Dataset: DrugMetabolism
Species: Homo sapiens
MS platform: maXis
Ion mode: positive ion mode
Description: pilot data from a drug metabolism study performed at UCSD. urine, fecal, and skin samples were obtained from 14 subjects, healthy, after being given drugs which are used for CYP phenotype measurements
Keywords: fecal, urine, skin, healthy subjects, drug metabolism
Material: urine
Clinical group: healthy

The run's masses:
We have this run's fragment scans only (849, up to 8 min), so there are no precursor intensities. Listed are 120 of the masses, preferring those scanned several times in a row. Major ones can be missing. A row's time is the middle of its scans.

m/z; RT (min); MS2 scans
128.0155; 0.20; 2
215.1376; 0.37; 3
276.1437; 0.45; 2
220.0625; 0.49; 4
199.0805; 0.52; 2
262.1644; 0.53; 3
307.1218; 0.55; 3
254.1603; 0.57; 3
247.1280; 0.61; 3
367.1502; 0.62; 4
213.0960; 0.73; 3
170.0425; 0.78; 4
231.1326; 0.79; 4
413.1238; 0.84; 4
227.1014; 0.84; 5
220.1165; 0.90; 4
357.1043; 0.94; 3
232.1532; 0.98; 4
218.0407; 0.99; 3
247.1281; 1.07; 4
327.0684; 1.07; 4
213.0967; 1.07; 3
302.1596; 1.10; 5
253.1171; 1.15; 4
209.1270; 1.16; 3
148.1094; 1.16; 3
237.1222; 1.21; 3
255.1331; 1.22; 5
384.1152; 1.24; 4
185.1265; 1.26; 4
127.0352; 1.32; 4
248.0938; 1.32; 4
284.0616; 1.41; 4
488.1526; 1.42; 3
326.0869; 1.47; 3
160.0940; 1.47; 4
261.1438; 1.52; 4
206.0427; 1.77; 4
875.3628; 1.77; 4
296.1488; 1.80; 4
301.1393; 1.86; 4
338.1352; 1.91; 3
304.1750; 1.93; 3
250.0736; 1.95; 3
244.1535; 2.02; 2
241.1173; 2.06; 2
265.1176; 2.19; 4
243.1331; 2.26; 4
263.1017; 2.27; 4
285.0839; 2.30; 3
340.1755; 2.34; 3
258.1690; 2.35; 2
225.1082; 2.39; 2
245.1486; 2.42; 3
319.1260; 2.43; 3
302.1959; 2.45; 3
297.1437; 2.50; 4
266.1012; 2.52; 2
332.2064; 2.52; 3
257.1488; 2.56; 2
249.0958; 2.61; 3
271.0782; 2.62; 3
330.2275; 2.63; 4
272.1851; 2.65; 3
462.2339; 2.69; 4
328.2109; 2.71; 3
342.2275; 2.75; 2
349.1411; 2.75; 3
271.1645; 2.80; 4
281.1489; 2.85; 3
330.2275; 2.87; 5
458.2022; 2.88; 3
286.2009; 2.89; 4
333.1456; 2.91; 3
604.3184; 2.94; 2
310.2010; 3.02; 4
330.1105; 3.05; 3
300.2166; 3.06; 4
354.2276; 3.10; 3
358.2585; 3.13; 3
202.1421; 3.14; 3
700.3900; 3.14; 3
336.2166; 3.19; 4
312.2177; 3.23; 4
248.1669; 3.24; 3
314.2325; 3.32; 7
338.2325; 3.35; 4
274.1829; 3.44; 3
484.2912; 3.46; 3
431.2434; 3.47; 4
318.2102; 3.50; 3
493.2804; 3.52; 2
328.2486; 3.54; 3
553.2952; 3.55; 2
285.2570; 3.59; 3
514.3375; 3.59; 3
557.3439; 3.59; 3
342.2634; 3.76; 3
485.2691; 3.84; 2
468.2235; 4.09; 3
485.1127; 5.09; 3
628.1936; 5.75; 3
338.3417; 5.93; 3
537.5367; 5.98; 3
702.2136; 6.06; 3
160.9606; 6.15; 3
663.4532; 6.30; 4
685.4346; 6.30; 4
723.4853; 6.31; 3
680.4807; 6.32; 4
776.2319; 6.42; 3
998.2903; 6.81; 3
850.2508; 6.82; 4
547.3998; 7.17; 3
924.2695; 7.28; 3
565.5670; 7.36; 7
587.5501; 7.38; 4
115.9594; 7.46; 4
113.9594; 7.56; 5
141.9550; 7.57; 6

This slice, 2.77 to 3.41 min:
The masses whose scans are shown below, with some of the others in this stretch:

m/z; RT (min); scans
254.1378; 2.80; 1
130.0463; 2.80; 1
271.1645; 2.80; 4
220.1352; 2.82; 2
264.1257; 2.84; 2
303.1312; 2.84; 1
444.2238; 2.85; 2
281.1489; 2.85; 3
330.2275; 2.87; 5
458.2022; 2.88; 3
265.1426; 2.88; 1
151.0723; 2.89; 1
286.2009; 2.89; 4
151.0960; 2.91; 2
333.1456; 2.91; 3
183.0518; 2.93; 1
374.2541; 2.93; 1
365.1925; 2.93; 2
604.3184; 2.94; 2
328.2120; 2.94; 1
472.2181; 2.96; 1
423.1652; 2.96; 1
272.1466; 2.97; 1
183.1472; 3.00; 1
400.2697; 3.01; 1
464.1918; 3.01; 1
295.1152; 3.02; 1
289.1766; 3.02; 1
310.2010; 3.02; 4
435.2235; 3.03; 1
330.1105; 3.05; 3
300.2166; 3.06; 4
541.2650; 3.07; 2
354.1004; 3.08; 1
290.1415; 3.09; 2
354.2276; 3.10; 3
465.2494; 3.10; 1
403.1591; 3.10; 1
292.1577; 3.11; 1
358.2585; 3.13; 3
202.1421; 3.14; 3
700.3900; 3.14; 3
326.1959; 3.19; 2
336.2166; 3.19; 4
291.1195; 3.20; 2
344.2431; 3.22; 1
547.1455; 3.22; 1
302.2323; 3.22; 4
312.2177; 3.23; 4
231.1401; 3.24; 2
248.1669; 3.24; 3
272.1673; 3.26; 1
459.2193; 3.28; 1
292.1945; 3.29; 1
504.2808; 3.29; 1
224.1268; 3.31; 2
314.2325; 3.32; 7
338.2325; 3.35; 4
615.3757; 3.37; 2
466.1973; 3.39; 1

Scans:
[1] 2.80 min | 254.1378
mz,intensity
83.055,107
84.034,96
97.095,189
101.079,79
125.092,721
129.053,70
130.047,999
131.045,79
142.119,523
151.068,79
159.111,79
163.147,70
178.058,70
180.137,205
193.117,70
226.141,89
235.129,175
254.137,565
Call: Ion formula probably C13H20NO4+. This ion alone may not settle the call. Some main peaks are unassigned, so the spectrum may be mixed.

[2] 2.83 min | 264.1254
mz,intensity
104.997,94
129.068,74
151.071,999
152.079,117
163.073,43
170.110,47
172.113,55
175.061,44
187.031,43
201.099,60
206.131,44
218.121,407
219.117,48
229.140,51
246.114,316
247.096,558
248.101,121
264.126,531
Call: Losses from the precursor: NH3 to 247.096, H2O to 246.114, CH2O2 to 218.121.

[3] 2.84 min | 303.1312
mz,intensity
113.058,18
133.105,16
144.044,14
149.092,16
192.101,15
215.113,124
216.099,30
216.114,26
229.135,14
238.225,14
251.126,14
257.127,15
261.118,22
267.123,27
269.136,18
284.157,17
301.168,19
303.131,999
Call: Ion formula C14H20N2NaO4+; adduct and structure open. Confidence 0.96. Class: Carboxylic acids and derivatives. This ion alone may not settle the call.
Annotated peaks:
- 303.131 precursor
- 261.118 C12H18N2NaO3+ (C2H2O lost)
- 257.127 C13H18N2NaO2+ (CH2O2 lost)
- 229.135 C14H17N2O+
- 215.113 C11H16N2NaO+ (C3H4O3 lost)
- 192.101 C11H14NO2+ (C3H6NNaO2 lost)
- 144.044 C9H6NO+

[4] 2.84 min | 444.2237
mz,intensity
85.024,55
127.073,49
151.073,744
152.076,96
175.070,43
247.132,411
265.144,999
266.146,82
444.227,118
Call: Likely formula C21H30O9 ([M+NH4]+, ion C21H34NO9+). This scan alone may not settle the call. Confidence 0.77.
Annotated peaks:
- 265.144 C15H21O4+ (C6H13NO5 lost)
- 247.132 C15H19O3+ (C6H15NO6 lost)
- 151.073 C9H11O2+

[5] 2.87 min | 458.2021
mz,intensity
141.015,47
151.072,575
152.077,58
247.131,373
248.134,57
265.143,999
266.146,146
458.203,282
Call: Likely formula C21H28O10 ([M+NH4]+, ion C21H32NO10+). Confidence 0.97. Class: Organooxygen compounds.
Annotated peaks:
- 458.203 precursor
- 265.143 C15H21O4+ (C6H11NO6 lost)
- 247.131 C15H19O3+
Chance of each structure for C21H28O10 [M+NH4]+:
- gamma-CEHC glucuronide, Cc1c(OC2OC(C(=O)O)C(O)C(O)C2O)cc2c(c1C)OC(C)(CCC(=O)O)CC2: 0.45
- none of these: 0.55

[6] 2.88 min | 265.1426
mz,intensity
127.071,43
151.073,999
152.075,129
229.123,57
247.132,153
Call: [M+H]+ of Gamma-CEHC (C15H20O4); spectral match. c12cc(O)c(C)c(C)c1OC(C)(CCC(=O)O)CC2.
Annotated peaks:
- 247.132 C15H19O3+ (H2O lost)
- 229.123 C15H17O2+ (2 H2O lost)

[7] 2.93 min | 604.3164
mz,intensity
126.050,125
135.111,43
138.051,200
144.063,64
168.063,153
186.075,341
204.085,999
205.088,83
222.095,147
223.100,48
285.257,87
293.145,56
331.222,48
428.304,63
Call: Ion formula probably C32H46NO10+. The call may need more than this one scan. Confidence 0.53.
Annotated peaks:
- 331.222 C21H31O3+
- 285.257 C21H33+
- 222.095 C8H16NO6+
- 204.085 C8H14NO5+
- 186.075 C8H12NO4+
- 168.063 C8H10NO3+

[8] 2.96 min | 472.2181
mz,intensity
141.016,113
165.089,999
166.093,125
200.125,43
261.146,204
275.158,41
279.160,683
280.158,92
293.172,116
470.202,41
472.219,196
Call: Ion formula C22H34NO10+; adduct and structure open. Confidence 1.00. Class: Organooxygen compounds.
Annotated peaks:
- 472.219 precursor
- 293.172 C17H25O4+ (C5H9NO6 lost)
- 261.146 C16H21O3+
- 165.089 C10H13O2+
- 141.016 C6H5O4+

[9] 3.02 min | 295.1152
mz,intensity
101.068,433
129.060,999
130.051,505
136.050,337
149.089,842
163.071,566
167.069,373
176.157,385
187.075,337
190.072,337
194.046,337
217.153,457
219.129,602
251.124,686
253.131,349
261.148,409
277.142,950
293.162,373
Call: Losses from the precursor: CO2 to 251.124, C5H8O4 to 163.071.

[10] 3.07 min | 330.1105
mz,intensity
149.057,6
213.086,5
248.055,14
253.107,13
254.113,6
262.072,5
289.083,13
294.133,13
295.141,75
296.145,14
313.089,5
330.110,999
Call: Ion formula probably C16H17ClN5O+. Confidence 0.63.
Annotated peaks:
- 330.110 precursor
- 294.133 C16H16N5O+ (HCl lost)
- 289.083 C14H14ClN4O+ (C2H3N lost)
- 262.072 C13H13ClN3O+ (C3H4N2 lost)
- 253.107 C14H13N4O+ (C2H4ClN lost)
- 248.055 C12H11ClN3O+ (C4H6N2 lost)
- 149.057 C4H10ClN4+ (C12H7NO lost)

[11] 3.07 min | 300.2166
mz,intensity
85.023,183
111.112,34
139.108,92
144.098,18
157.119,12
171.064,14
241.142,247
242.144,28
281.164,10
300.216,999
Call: Ion formula probably C16H30NO4+. This scan alone may not settle the call.

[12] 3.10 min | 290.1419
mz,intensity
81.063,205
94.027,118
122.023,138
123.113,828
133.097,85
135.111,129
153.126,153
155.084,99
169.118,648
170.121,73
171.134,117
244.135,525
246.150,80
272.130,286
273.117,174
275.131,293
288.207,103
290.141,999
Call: Ion formula probably C13H24NO4S+.

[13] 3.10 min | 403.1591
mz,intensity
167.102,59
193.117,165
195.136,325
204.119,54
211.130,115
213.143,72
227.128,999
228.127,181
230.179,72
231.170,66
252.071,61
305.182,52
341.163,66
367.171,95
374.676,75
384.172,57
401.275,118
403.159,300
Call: Ion formula C16H28NaO10+; adduct and structure open. This scan alone may not settle the call. Confidence 0.93.
Annotated peaks:
- 403.159 precursor
- 227.128 C12H19O4+ (C4H9NaO6 lost)
- 213.143 C10H22NaO3+ (C6H6O7 lost)
- 193.117 C10H18NaO2+
- 167.102 C8H16NaO2+

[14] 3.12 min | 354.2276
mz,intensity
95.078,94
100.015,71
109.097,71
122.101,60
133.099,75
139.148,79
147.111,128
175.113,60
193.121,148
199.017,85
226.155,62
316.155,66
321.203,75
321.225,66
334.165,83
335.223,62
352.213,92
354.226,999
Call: Ion formula probably C19H32NO5+.

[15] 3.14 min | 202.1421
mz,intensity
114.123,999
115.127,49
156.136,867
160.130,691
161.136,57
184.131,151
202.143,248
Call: Ion formula probably C10H20NO3+. This scan alone may not settle the call. Some main peaks are unassigned, so the spectrum may be mixed.

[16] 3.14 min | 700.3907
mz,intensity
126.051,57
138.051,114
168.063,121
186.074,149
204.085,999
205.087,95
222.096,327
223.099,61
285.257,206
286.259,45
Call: Ion formula probably C35H58NO13+. Confidence 0.84.
Annotated peaks:
- 285.257 C21H33+
- 222.096 C8H16NO6+
- 204.085 C8H14NO5+
- 186.074 C8H12NO4+
- 168.063 C8H10NO3+

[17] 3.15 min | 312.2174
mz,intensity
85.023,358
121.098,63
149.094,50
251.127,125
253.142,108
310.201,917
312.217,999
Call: Ion formula C17H30NO4+; adduct and structure open.

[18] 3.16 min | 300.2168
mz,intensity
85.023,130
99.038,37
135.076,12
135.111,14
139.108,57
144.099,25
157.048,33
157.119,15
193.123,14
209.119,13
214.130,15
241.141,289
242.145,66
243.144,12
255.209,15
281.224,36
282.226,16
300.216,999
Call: Ion formula C16H30NO4+; adduct and structure open.

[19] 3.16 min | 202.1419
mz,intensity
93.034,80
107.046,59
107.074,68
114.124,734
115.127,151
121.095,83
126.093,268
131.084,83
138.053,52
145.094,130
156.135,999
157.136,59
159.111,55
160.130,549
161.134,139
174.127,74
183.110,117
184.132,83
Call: Ion formula probably C10H20NO3+. This scan alone may not settle the call.

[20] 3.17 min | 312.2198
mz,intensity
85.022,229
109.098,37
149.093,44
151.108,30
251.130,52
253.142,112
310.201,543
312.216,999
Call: Ion formula C17H30NO4+; adduct and structure open.

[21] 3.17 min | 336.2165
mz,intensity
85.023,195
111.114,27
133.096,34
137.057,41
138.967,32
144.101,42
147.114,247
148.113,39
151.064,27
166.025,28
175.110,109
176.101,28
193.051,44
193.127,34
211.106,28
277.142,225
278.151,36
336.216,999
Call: Ion formula C19H30NO4+; adduct and structure open. This scan alone may not settle the call.

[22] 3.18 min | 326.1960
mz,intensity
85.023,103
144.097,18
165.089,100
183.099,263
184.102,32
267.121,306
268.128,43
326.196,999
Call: Ion formula probably C17H28NO5+. Confidence 0.88.
Annotated peaks:
- 326.196 precursor
- 267.121 C14H19O5+ (C3H9N lost)
- 183.099 C10H15O3+ (C7H13NO2 lost)
- 165.089 C10H13O2+ (C7H15NO3 lost)

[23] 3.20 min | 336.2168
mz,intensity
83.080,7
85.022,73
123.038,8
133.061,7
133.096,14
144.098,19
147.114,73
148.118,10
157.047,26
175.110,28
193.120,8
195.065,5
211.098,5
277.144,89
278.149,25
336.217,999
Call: Ion formula C19H30NO4+; adduct and structure open.

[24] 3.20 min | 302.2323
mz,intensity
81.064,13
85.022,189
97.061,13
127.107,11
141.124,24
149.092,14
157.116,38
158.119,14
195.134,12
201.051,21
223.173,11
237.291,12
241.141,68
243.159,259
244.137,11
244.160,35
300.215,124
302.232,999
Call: Ion formula probably C16H32NO4+. This scan alone may not settle the call.

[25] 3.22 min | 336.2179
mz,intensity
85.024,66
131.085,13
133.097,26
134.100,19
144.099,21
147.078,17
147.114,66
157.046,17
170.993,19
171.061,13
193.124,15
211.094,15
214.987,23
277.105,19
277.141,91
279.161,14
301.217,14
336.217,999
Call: Likely formula C19H29NO4 ([M+H]+, ion C19H30NO4+).

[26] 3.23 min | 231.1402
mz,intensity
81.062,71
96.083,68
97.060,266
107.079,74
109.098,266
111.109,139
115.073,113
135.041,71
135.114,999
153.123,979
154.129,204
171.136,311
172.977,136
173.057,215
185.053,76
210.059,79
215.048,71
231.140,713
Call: Ion formula C12H23O2S+; adduct and structure open. This scan alone may not settle the call. Some main peaks are unassigned, so the spectrum may be mixed.

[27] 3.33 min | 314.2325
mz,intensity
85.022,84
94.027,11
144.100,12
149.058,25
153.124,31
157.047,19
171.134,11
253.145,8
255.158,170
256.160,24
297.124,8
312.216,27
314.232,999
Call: Ion formula C17H32NO4+; adduct and structure open. Confidence 1.00. Class: Fatty Acyls.
Annotated peaks:
- 314.232 precursor
- 255.158 C14H23O4+ (C3H9N lost)
- 149.058 C9H9O2+
- 144.100 C7H14NO2+ (C10H18O2 lost)
- 94.027 C5H4NO+

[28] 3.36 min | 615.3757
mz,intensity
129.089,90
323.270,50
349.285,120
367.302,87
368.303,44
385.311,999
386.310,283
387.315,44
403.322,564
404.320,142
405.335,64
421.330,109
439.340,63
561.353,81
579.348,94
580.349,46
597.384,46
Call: Likely formula C32H54O11 ([M+H]+, ion C32H55O11+). Confidence 0.94. Class: Steroids and steroid derivatives.
Annotated peaks:
- 579.348 C32H51O9+ (2 H2O lost)
- 439.340 C26H47O5+ (C6H8O6 lost)
- 421.330 C26H45O4+ (C6H10O7 lost)
- 405.335 C26H45O3+
- 403.322 C26H43O3+
- 385.311 C26H41O2+
- 323.270 C24H35+
- 129.089 C7H13O2+

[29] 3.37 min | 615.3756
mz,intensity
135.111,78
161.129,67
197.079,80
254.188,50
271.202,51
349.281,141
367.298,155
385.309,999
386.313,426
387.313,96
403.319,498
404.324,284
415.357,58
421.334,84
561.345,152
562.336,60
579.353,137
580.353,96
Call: Likely formula C32H54O11 ([M+H]+, ion C32H55O11+). Confidence 0.92. Class: Steroids and steroid derivatives.
Annotated peaks:
- 579.353 C32H51O9+ (2 H2O lost)
- 561.345 C32H49O8+ (3 H2O lost)
- 415.357 C28H47O2+
- 403.319 C26H43O3+
- 385.309 C26H41O2+
- 271.202 C19H27O+
- 197.079 C10H13O4+

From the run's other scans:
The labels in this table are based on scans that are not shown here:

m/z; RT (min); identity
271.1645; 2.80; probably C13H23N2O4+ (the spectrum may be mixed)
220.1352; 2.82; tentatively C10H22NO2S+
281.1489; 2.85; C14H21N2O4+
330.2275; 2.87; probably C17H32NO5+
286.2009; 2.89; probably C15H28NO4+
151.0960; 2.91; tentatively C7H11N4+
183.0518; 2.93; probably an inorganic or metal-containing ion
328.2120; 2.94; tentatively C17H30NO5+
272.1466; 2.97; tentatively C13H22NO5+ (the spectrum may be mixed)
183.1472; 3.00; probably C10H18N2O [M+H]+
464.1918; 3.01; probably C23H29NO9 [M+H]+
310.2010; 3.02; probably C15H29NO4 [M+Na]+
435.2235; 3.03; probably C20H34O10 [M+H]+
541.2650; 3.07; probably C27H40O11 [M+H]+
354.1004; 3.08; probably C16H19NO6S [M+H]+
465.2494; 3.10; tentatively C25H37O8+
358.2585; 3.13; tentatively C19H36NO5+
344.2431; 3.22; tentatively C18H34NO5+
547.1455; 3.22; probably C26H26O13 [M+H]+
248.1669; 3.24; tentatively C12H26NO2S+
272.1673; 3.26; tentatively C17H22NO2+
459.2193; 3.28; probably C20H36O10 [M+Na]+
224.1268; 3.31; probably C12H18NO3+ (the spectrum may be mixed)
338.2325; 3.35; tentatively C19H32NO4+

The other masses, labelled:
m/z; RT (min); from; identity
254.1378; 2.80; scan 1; tentatively C13H20NO4+ (the spectrum may be mixed)
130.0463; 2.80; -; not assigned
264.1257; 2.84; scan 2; not assigned
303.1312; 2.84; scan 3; probably C14H20N2NaO4+
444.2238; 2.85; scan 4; probably C21H30O9 [M+NH4]+
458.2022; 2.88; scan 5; probably C21H28O10 [M+NH4]+
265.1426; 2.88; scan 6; putatively Gamma-CEHC, C15H20O4 [M+H]+
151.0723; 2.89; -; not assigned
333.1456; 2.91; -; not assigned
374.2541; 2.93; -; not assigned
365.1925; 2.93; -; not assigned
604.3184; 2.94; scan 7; tentatively C32H46NO10+
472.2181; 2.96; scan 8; C22H34NO10+
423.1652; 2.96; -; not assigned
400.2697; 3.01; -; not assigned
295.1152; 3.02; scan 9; not assigned
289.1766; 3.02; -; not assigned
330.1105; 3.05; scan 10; tentatively C16H17ClN5O+
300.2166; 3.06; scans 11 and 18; tentatively C16H30NO4+
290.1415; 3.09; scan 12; tentatively C13H24NO4S+
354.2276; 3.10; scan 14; tentatively C19H32NO5+
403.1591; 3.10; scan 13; probably C16H28NaO10+
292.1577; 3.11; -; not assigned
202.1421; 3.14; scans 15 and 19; tentatively C10H20NO3+ (the spectrum may be mixed)
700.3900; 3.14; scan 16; tentatively C35H58NO13+
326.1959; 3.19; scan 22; tentatively C17H28NO5+
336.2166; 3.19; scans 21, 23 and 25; probably C19H29NO4 [M+H]+
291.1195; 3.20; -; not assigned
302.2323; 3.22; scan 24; tentatively C16H32NO4+
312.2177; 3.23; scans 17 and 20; probably C17H30NO4+
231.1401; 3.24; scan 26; probably C12H23O2S+ (the spectrum may be mixed)
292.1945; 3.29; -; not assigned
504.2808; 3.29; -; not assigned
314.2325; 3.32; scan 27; C17H32NO4+
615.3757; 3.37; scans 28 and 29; probably C32H54O11 [M+H]+
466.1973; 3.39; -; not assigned